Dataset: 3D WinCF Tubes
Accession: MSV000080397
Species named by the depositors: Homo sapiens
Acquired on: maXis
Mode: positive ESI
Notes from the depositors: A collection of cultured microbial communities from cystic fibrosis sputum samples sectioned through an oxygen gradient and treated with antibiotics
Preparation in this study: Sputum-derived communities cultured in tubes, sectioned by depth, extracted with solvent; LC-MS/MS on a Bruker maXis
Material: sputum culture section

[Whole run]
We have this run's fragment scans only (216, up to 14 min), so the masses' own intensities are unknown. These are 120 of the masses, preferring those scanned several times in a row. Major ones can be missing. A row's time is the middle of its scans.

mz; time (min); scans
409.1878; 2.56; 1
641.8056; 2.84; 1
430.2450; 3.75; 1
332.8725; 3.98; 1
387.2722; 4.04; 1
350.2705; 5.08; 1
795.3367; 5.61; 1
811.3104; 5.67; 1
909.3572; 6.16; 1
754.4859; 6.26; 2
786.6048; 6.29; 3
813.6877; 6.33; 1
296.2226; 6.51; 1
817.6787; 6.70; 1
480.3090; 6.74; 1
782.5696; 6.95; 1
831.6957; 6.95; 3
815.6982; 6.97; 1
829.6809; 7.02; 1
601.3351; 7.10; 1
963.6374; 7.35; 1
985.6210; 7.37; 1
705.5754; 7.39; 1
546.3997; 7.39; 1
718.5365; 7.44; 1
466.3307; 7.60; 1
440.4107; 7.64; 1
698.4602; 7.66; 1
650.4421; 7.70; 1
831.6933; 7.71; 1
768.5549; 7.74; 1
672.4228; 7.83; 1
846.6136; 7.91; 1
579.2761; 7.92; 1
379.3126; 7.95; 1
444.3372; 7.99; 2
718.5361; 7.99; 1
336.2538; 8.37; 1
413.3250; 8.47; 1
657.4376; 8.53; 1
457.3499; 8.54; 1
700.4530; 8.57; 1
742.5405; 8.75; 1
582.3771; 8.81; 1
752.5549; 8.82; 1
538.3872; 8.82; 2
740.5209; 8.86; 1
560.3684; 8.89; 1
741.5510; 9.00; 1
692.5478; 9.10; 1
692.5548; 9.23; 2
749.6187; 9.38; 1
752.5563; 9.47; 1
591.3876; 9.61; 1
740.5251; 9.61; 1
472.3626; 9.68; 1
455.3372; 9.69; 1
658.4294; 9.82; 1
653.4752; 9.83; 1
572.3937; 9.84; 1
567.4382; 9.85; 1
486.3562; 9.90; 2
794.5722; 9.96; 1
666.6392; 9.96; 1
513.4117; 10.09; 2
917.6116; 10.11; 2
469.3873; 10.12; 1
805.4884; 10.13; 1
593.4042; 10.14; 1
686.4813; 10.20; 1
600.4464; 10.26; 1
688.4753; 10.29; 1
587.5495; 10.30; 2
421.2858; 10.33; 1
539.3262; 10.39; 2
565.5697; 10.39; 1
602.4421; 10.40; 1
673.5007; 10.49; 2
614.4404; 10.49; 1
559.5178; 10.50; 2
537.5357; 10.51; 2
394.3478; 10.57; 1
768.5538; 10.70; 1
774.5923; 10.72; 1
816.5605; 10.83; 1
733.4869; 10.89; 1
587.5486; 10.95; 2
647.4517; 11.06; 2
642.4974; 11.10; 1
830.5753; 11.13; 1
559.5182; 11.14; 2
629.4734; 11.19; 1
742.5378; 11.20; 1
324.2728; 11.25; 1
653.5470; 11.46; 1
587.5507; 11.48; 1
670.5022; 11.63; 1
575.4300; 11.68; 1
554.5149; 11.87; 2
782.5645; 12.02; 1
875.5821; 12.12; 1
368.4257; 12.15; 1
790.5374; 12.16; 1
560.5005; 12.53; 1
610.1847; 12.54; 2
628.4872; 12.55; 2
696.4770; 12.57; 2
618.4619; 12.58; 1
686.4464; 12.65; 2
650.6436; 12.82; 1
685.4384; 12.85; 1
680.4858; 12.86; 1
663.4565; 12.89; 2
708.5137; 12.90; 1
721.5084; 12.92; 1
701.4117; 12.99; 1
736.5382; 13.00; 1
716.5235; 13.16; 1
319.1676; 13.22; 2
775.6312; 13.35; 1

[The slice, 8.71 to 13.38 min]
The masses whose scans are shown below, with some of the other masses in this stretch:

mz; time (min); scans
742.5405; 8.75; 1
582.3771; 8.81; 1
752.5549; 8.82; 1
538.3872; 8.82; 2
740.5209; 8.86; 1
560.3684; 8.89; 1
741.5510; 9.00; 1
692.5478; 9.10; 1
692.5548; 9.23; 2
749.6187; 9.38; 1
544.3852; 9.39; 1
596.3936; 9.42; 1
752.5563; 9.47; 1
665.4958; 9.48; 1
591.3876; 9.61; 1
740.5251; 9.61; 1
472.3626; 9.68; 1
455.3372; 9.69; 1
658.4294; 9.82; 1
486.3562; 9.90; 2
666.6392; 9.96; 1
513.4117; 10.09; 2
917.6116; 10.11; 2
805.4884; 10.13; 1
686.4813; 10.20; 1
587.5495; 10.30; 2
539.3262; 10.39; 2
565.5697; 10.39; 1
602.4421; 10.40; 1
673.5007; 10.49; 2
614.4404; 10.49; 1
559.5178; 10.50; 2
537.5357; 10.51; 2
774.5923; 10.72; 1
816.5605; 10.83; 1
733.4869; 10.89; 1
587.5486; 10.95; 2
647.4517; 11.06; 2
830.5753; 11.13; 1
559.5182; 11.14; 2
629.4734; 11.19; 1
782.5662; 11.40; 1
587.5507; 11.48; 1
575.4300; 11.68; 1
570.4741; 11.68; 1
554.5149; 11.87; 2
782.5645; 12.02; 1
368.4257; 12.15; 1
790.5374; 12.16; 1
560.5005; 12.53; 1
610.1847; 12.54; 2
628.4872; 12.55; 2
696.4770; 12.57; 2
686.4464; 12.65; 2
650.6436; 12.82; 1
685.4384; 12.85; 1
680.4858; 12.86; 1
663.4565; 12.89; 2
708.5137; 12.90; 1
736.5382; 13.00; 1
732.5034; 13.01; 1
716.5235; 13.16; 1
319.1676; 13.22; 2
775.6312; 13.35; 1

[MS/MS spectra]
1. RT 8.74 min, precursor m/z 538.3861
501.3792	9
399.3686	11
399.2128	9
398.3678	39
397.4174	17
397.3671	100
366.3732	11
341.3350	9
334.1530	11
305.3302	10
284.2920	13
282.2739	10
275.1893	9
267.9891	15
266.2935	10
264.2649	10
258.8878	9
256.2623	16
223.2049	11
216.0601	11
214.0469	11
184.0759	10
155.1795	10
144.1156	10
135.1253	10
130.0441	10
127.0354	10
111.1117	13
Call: Best ion formula, uncertain: C27H57NO7P+. Estimated probability 0.78. Class: Glycerophospholipids.
Assigned peaks: m/z 155.1795 C11H23+ | m/z 214.0469 C5H13NO6P+ | m/z 223.2049 C15H27O+ | m/z 256.2623 C16H34NO+ | m/z 284.2920 C18H38NO+ | m/z 366.3732 C24H48NO+ (C3H9O6P lost) | m/z 397.3671 C25H49O3+ (C2H8NO4P lost)

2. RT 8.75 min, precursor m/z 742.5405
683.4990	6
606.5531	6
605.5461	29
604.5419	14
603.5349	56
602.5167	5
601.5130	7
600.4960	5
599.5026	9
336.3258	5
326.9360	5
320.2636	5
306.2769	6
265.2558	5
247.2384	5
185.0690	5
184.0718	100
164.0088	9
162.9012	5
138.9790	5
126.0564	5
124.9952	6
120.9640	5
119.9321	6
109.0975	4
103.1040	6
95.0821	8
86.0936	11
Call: Best ion formula, uncertain: C41H77NO8P+. Estimated probability 0.81. Class: Glycerophospholipids.
Assigned peaks: m/z 138.9790 C2H4O5P+ | m/z 164.0088 C4H7NO4P+ | m/z 306.2769 C20H36NO+ | m/z 336.3258 C22H42NO+ | m/z 599.5026 C39H67O4+ | m/z 600.4960 C38H66NO4+ | m/z 601.5130 C39H69O4+ (C2H8NO4P lost) | m/z 603.5349 C39H71O4+ (C2H6NO4P lost) | m/z 605.5461 C39H73O4+ (C2H4NO4P lost) | m/z 683.4990 C39H72O7P+ (C2H5NO lost)

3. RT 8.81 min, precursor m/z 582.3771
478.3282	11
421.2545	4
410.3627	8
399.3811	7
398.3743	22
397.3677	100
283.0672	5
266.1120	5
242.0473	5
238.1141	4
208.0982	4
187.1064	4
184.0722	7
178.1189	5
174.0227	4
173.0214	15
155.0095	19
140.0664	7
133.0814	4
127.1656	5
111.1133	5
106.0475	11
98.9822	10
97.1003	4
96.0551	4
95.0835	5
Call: Likely the lipid LPS 22:0 (C28H56NO9P, [M+H]+). Estimated probability 0.80.
Assigned peaks: m/z 97.1003 C7H13+ | m/z 155.0095 C3H8O5P+ | m/z 266.1120 C10H21NO5P+ | m/z 397.3677 C25H49O3+ (C3H8NO6P lost) | m/z 399.3811 C25H51O3+ (C3H6NO6P lost) | m/z 410.3627 C25H48NO3+ (C3H9O6P lost) | m/z 478.3282 C24H49NO6P+ (C4H8O3 lost)

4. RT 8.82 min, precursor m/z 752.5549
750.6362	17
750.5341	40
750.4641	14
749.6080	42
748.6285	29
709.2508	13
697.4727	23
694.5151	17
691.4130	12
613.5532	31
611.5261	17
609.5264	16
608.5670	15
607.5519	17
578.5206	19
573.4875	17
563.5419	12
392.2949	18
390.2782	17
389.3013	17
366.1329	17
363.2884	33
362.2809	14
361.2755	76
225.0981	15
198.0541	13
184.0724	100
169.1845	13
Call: Best ion formula, uncertain: C43H79NO7P+. Estimated probability 0.57.
Assigned peaks: m/z 198.0541 C12H8NO2+ | m/z 363.2884 C23H39O3+ | m/z 389.3013 C25H41O3+ | m/z 392.2949 C27H38NO+ | m/z 573.4875 C37H65O4+ (C6H14NO3P lost) | m/z 578.5206 C33H73NO4P+ (C10H6O3 lost) | m/z 609.5264 C41H69O3+ | m/z 613.5532 C41H73O3+ (C2H6NO4P lost) | m/z 694.5151 C40H73NO6P+ (C3H6O lost)

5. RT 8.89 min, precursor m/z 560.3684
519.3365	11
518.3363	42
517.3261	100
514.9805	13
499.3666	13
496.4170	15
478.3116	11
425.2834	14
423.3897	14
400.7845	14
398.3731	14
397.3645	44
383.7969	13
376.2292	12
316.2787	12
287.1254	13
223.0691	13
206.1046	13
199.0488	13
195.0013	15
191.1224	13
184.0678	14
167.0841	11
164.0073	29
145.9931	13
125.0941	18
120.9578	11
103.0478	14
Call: Likely the lipid LPE 22:0 (C27H56NO7P, [M+Na]+). Estimated probability 0.80.
Assigned peaks: m/z 125.0941 C6H14NaO+ | m/z 164.0073 C2H8NNaO4P+ | m/z 167.0841 C13H11+ | m/z 195.0013 C3H9NaO6P+ | m/z 199.0488 C7H13NaO3P+ | m/z 223.0691 C6H17NaO5P+ | m/z 397.3645 C25H49O3+ (C2H7NNaO4P lost) | m/z 517.3261 C25H51NaO7P+ (C2H5N lost) | m/z 519.3365 C25H53NaO7P+ (C2H3N lost)

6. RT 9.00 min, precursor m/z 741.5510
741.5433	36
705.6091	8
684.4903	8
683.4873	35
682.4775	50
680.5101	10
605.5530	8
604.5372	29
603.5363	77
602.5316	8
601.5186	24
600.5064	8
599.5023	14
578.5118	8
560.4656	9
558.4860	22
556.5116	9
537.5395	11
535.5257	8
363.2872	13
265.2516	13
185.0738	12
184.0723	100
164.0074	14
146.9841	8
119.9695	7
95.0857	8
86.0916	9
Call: Best ion formula, uncertain: C39H79N2NaO7P+. A better scan would help confirm this. Estimated probability 0.74.
Assigned peaks: m/z 95.0857 C7H11+ | m/z 146.9841 C4H4O4P+ | m/z 164.0074 C2H8NNaO4P+ | m/z 682.4775 C36H70NNaO7P+ (C3H9N lost) | m/z 741.5433 precursor

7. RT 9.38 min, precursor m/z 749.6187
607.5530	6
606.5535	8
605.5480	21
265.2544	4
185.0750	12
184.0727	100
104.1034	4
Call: Best ion formula, uncertain: C41H86N2O7P+. A better scan would help confirm this. Estimated probability 0.72.

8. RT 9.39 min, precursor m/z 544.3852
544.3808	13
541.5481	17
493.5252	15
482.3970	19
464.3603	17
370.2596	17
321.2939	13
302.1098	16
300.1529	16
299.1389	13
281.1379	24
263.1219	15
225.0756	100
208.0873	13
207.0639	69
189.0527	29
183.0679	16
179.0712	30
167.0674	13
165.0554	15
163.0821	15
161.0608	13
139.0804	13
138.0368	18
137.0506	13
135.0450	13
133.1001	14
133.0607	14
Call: Best ion formula, uncertain: C29H54NO8+. A better scan would help confirm this. Estimated probability 0.78.
Assigned peaks: m/z 133.1001 C10H13+ | m/z 135.0450 C8H7O2+ | m/z 165.0554 C9H9O3+ | m/z 179.0712 C10H11O3+ | m/z 189.0527 C11H9O3+ | m/z 207.0639 C11H11O4+ | m/z 225.0756 C11H13O5+ | m/z 281.1379 C15H21O5+ | m/z 370.2596 C20H36NO5+ (C9H18O3 lost) | m/z 464.3603 C24H50NO7+ (C5H4O lost) | m/z 544.3808 precursor

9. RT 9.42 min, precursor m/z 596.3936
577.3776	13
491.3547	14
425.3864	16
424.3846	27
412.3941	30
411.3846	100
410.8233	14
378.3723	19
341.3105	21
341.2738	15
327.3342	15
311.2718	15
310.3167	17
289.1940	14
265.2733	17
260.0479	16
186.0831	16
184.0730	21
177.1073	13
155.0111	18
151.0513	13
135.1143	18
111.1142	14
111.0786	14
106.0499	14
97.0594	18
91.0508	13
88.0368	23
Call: Tentatively the lipid PS O-23:0 (C29H58NO9P, [M+H]+).

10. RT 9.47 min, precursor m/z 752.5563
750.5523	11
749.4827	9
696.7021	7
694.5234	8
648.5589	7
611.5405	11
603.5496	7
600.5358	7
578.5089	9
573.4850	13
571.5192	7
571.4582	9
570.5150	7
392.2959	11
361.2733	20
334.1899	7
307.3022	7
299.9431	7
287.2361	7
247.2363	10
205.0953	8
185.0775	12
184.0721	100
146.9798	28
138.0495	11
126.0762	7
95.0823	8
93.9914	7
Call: Best ion formula, uncertain: C43H79NO7P+. Estimated probability 0.74. Class: Glycerophospholipids.
Assigned peaks: m/z 93.9914 C4NO2+ | m/z 287.2361 C20H31O+ | m/z 361.2733 C23H37O3+ | m/z 573.4850 C37H65O4+ (C6H14NO3P lost) | m/z 600.5358 C39H70NO3+ (C4H9O4P lost) | m/z 611.5405 C41H71O3+ (C2H8NO4P lost)

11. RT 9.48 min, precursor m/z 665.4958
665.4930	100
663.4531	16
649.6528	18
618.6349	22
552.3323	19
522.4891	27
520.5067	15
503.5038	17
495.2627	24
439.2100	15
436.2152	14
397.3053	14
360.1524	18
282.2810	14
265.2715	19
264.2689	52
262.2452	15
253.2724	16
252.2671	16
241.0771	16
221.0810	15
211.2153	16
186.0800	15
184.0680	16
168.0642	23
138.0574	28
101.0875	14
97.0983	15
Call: Best ion formula, uncertain: C35H71NO8P+. The selected precursor is its M+1 isotope peak.

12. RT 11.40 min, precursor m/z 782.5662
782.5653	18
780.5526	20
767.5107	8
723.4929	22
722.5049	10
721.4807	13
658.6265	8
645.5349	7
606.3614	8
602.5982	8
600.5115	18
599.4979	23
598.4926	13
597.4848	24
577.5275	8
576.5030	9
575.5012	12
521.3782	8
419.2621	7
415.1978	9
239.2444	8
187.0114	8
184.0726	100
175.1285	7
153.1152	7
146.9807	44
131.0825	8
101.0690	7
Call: C44H81NO8P+; most likely C44H80NO8P as [M+H]+. No structure assigned. Estimated probability 0.82. Class: Glycerophospholipids.
Assigned peaks: m/z 575.5012 C37H67O4+ | m/z 645.5349 C41H74O3P+ (C3H7NO5 lost) | m/z 722.5049 C41H73NO7P+ (C3H8O lost) | m/z 723.4929 C41H72O8P+ (C3H9N lost) | m/z 782.5653 precursor

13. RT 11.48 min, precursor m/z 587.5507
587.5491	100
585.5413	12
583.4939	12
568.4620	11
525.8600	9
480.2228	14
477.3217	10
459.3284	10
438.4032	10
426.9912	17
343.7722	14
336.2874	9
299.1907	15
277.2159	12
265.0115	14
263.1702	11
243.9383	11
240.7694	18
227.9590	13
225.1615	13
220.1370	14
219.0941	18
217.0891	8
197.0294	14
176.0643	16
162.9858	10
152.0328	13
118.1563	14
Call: Best ion formula, uncertain: C36H72N2NaO2+. Another ion of the same compound would help confirm this. Much of the strong signal is not assigned to this ion.

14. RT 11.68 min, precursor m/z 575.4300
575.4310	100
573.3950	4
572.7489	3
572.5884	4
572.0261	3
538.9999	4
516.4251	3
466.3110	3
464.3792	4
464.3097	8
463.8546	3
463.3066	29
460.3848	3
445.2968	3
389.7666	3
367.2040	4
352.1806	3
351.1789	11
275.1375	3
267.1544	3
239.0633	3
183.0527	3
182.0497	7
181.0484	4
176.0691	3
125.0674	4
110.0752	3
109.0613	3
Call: Best ion formula, uncertain: C33H60NaO6+. A better scan would help confirm this.

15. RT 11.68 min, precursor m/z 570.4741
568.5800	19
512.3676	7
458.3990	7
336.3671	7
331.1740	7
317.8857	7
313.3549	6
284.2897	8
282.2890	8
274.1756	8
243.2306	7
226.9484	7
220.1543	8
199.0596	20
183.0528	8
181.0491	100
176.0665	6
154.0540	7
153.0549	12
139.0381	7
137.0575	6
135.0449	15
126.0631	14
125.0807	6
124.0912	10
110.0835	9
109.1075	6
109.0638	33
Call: Best ion formula, uncertain: C33H64NO6+. Estimated probability 0.59.
Assigned peaks: m/z 109.0638 C7H9O+ | m/z 135.0449 C8H7O2+ | m/z 139.0381 C7H7O3+ | m/z 153.0549 C8H9O3+ | m/z 181.0491 C9H9O4+ | m/z 199.0596 C9H11O5+ | m/z 220.1543 C10H22NO4+ | m/z 243.2306 C15H31O2+ | m/z 458.3990 C30H52NO2+

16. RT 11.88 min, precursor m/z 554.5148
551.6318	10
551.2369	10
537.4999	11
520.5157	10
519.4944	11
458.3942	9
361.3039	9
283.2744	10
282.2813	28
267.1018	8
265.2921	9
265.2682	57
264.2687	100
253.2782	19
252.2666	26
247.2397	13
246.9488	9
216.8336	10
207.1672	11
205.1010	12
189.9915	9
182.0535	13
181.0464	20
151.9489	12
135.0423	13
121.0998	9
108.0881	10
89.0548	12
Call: Likely the lipid Cer 34:1;O3 (C34H67NO4, [M+H]+).

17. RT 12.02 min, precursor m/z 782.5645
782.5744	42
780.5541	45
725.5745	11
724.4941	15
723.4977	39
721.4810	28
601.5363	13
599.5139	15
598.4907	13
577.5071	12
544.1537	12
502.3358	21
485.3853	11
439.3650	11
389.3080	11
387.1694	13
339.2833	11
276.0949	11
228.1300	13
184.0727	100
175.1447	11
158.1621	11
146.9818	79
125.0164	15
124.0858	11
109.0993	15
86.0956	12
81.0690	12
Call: Best ion formula, uncertain: C42H82NNaO8P+. Estimated probability 0.57. Class: Glycerophospholipids.
Assigned peaks: m/z 81.0690 C6H9+ | m/z 86.0956 C5H12N+ | m/z 146.9818 C2H5NaO4P+ | m/z 339.2833 C19H40NaO3+

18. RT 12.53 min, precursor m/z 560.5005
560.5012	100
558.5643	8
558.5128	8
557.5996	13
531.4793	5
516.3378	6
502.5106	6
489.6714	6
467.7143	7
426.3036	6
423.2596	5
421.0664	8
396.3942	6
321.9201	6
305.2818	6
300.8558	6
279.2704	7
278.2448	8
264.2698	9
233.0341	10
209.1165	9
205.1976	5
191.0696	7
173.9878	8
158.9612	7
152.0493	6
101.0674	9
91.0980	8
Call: Ion formula C34H67NNaO3+; adduct and structure open. Another ion of the same compound would help confirm this.

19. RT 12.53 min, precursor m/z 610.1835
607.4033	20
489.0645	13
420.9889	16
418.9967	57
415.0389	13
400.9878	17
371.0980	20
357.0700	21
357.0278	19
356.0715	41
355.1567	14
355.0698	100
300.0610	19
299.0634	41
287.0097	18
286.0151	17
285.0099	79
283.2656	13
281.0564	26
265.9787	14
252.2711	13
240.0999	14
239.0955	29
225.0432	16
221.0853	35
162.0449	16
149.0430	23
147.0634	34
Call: Reads as siloxane background ion. A better scan would help confirm this. Estimated probability 0.93.

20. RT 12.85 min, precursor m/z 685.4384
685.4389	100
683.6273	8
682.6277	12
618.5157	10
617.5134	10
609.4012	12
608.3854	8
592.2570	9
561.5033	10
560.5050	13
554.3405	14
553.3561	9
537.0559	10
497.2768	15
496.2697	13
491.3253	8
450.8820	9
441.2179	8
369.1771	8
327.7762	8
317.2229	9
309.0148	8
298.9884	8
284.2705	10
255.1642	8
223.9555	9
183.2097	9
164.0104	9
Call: Ion formula C42H63NaO4P+; adduct and structure open. Another ion of the same compound would help confirm this.

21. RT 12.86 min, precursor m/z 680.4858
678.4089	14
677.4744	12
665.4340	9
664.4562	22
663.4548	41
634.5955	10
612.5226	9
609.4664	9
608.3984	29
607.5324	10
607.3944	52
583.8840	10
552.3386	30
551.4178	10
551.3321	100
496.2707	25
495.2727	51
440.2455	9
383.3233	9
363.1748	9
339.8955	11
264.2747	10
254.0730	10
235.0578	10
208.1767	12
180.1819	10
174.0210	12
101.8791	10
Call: Best ion formula, uncertain: C42H67NO4P+. A better scan would help confirm this.

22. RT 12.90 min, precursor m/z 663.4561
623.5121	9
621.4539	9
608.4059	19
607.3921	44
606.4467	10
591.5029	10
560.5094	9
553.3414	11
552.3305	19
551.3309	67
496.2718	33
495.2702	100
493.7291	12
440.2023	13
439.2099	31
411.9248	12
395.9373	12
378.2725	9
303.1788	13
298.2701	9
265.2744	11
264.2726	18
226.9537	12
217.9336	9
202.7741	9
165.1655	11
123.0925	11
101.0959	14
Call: Ion formula C42H64O4P+; adduct and structure open.

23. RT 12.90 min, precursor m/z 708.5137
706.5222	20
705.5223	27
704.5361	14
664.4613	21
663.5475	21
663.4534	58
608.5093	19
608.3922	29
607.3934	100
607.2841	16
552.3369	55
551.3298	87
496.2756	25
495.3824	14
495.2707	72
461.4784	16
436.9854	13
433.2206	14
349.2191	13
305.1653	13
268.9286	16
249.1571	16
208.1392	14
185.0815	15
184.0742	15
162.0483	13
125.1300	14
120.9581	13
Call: Mass differences fit C2H7N to 663.4534.

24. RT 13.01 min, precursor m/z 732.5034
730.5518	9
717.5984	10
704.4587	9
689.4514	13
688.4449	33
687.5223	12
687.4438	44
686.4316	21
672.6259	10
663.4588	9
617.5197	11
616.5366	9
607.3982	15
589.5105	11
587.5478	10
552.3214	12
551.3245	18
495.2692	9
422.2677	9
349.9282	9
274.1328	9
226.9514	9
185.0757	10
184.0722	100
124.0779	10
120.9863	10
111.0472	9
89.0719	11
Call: Mass differences fit C2H7N to 687.4438. Fragments with one fitting formula: 89.0719 C3H9N2O+.

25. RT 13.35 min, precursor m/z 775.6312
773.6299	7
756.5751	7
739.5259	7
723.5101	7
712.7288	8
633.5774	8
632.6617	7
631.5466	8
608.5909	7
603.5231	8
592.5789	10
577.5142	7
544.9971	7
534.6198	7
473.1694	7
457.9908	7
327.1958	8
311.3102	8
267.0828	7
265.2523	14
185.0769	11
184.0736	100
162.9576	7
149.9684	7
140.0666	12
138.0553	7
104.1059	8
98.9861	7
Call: Likely the lipid SM 38:1;O3 (C43H87N2O7P, [M+H]+). Estimated probability 0.74.
Assigned peaks: m/z 104.1059 C5H14NO+ | m/z 138.0553 C7H8NO2+ | m/z 265.2523 C18H33O+ | m/z 592.5789 C42H74N+ | m/z 603.5231 C34H72N2O4P+ (C9H16O3 lost)

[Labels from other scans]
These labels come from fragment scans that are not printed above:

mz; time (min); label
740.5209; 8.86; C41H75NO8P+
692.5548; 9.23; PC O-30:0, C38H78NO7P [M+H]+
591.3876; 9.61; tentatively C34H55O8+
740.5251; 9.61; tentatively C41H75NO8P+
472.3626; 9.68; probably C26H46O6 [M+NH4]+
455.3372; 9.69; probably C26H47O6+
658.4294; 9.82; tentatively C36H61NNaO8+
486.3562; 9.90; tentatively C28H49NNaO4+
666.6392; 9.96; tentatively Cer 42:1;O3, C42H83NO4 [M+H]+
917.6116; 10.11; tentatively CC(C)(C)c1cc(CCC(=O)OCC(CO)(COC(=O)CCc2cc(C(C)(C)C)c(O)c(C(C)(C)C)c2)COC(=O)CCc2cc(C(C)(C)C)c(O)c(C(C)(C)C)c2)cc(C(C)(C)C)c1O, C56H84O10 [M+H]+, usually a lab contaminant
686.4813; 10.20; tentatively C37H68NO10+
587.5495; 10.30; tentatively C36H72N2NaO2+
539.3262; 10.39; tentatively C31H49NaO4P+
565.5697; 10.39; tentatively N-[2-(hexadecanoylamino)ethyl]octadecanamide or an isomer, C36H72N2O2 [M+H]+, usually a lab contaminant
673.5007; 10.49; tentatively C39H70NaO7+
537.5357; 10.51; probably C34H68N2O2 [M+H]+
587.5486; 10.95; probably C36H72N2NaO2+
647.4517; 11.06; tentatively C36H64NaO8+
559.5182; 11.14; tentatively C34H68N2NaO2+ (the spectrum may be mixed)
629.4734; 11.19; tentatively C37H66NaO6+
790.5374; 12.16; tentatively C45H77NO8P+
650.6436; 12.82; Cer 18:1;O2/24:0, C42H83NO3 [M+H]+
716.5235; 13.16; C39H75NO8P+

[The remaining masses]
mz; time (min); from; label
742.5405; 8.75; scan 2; tentatively C41H77NO8P+
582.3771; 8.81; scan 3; likely LPS 22:0, C28H56NO9P [M+H]+
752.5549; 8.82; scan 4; tentatively C43H79NO7P+
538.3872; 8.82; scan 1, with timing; probably [M+H]+ of the molecule that gives 560.3684 (likely LPE 22:0)
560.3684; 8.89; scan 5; likely LPE 22:0, C27H56NO7P [M+Na]+
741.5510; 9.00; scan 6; tentatively C39H79N2NaO7P+
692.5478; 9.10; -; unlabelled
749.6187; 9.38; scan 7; tentatively C41H86N2O7P+
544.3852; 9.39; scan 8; tentatively C29H54NO8+
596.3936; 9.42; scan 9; tentatively PS O-23:0, C29H58NO9P [M+H]+
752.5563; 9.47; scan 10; tentatively C43H79NO7P+
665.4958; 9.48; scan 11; perhaps an isotope peak of C35H71NO8P+
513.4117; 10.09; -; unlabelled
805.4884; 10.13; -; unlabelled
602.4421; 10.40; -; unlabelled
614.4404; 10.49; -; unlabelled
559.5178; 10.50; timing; probably [M+Na]+ of the molecule that gives 537.5357 (C34H68N2O2)
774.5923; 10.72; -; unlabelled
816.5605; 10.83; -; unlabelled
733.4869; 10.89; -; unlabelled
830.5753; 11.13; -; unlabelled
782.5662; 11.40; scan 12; probably C44H80NO8P [M+H]+
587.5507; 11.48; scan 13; tentatively C36H72N2NaO2+ (the spectrum may be mixed)
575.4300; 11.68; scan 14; tentatively C33H60NaO6+
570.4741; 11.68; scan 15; tentatively C33H64NO6+
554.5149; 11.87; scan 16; likely Cer 34:1;O3, C34H67NO4 [M+H]+
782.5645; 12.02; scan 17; tentatively C42H82NNaO8P+
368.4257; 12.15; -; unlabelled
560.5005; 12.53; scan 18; probably C34H67NNaO3+
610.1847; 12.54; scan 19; probably a siloxane background ion
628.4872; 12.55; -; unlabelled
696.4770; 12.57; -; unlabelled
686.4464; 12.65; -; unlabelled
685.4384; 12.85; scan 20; probably C42H63NaO4P+
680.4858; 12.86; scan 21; tentatively C42H67NO4P+
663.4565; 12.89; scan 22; probably C42H64O4P+
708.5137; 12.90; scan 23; unlabelled
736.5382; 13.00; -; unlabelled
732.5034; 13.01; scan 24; unlabelled
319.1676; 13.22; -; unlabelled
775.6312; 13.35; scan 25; likely SM 38:1;O3, C43H87N2O7P [M+H]+

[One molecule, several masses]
- At 8.89 min, 2 masses probably come from one molecule, likely LPE 22:0 (C27H56NO7P): 560.3684 [M+Na]+ and 538.3872 [M+H]+.
- At 10.51 min, 2 masses probably come from one molecule, C34H68N2O2: 537.5357 [M+H]+ and 559.5178 [M+Na]+.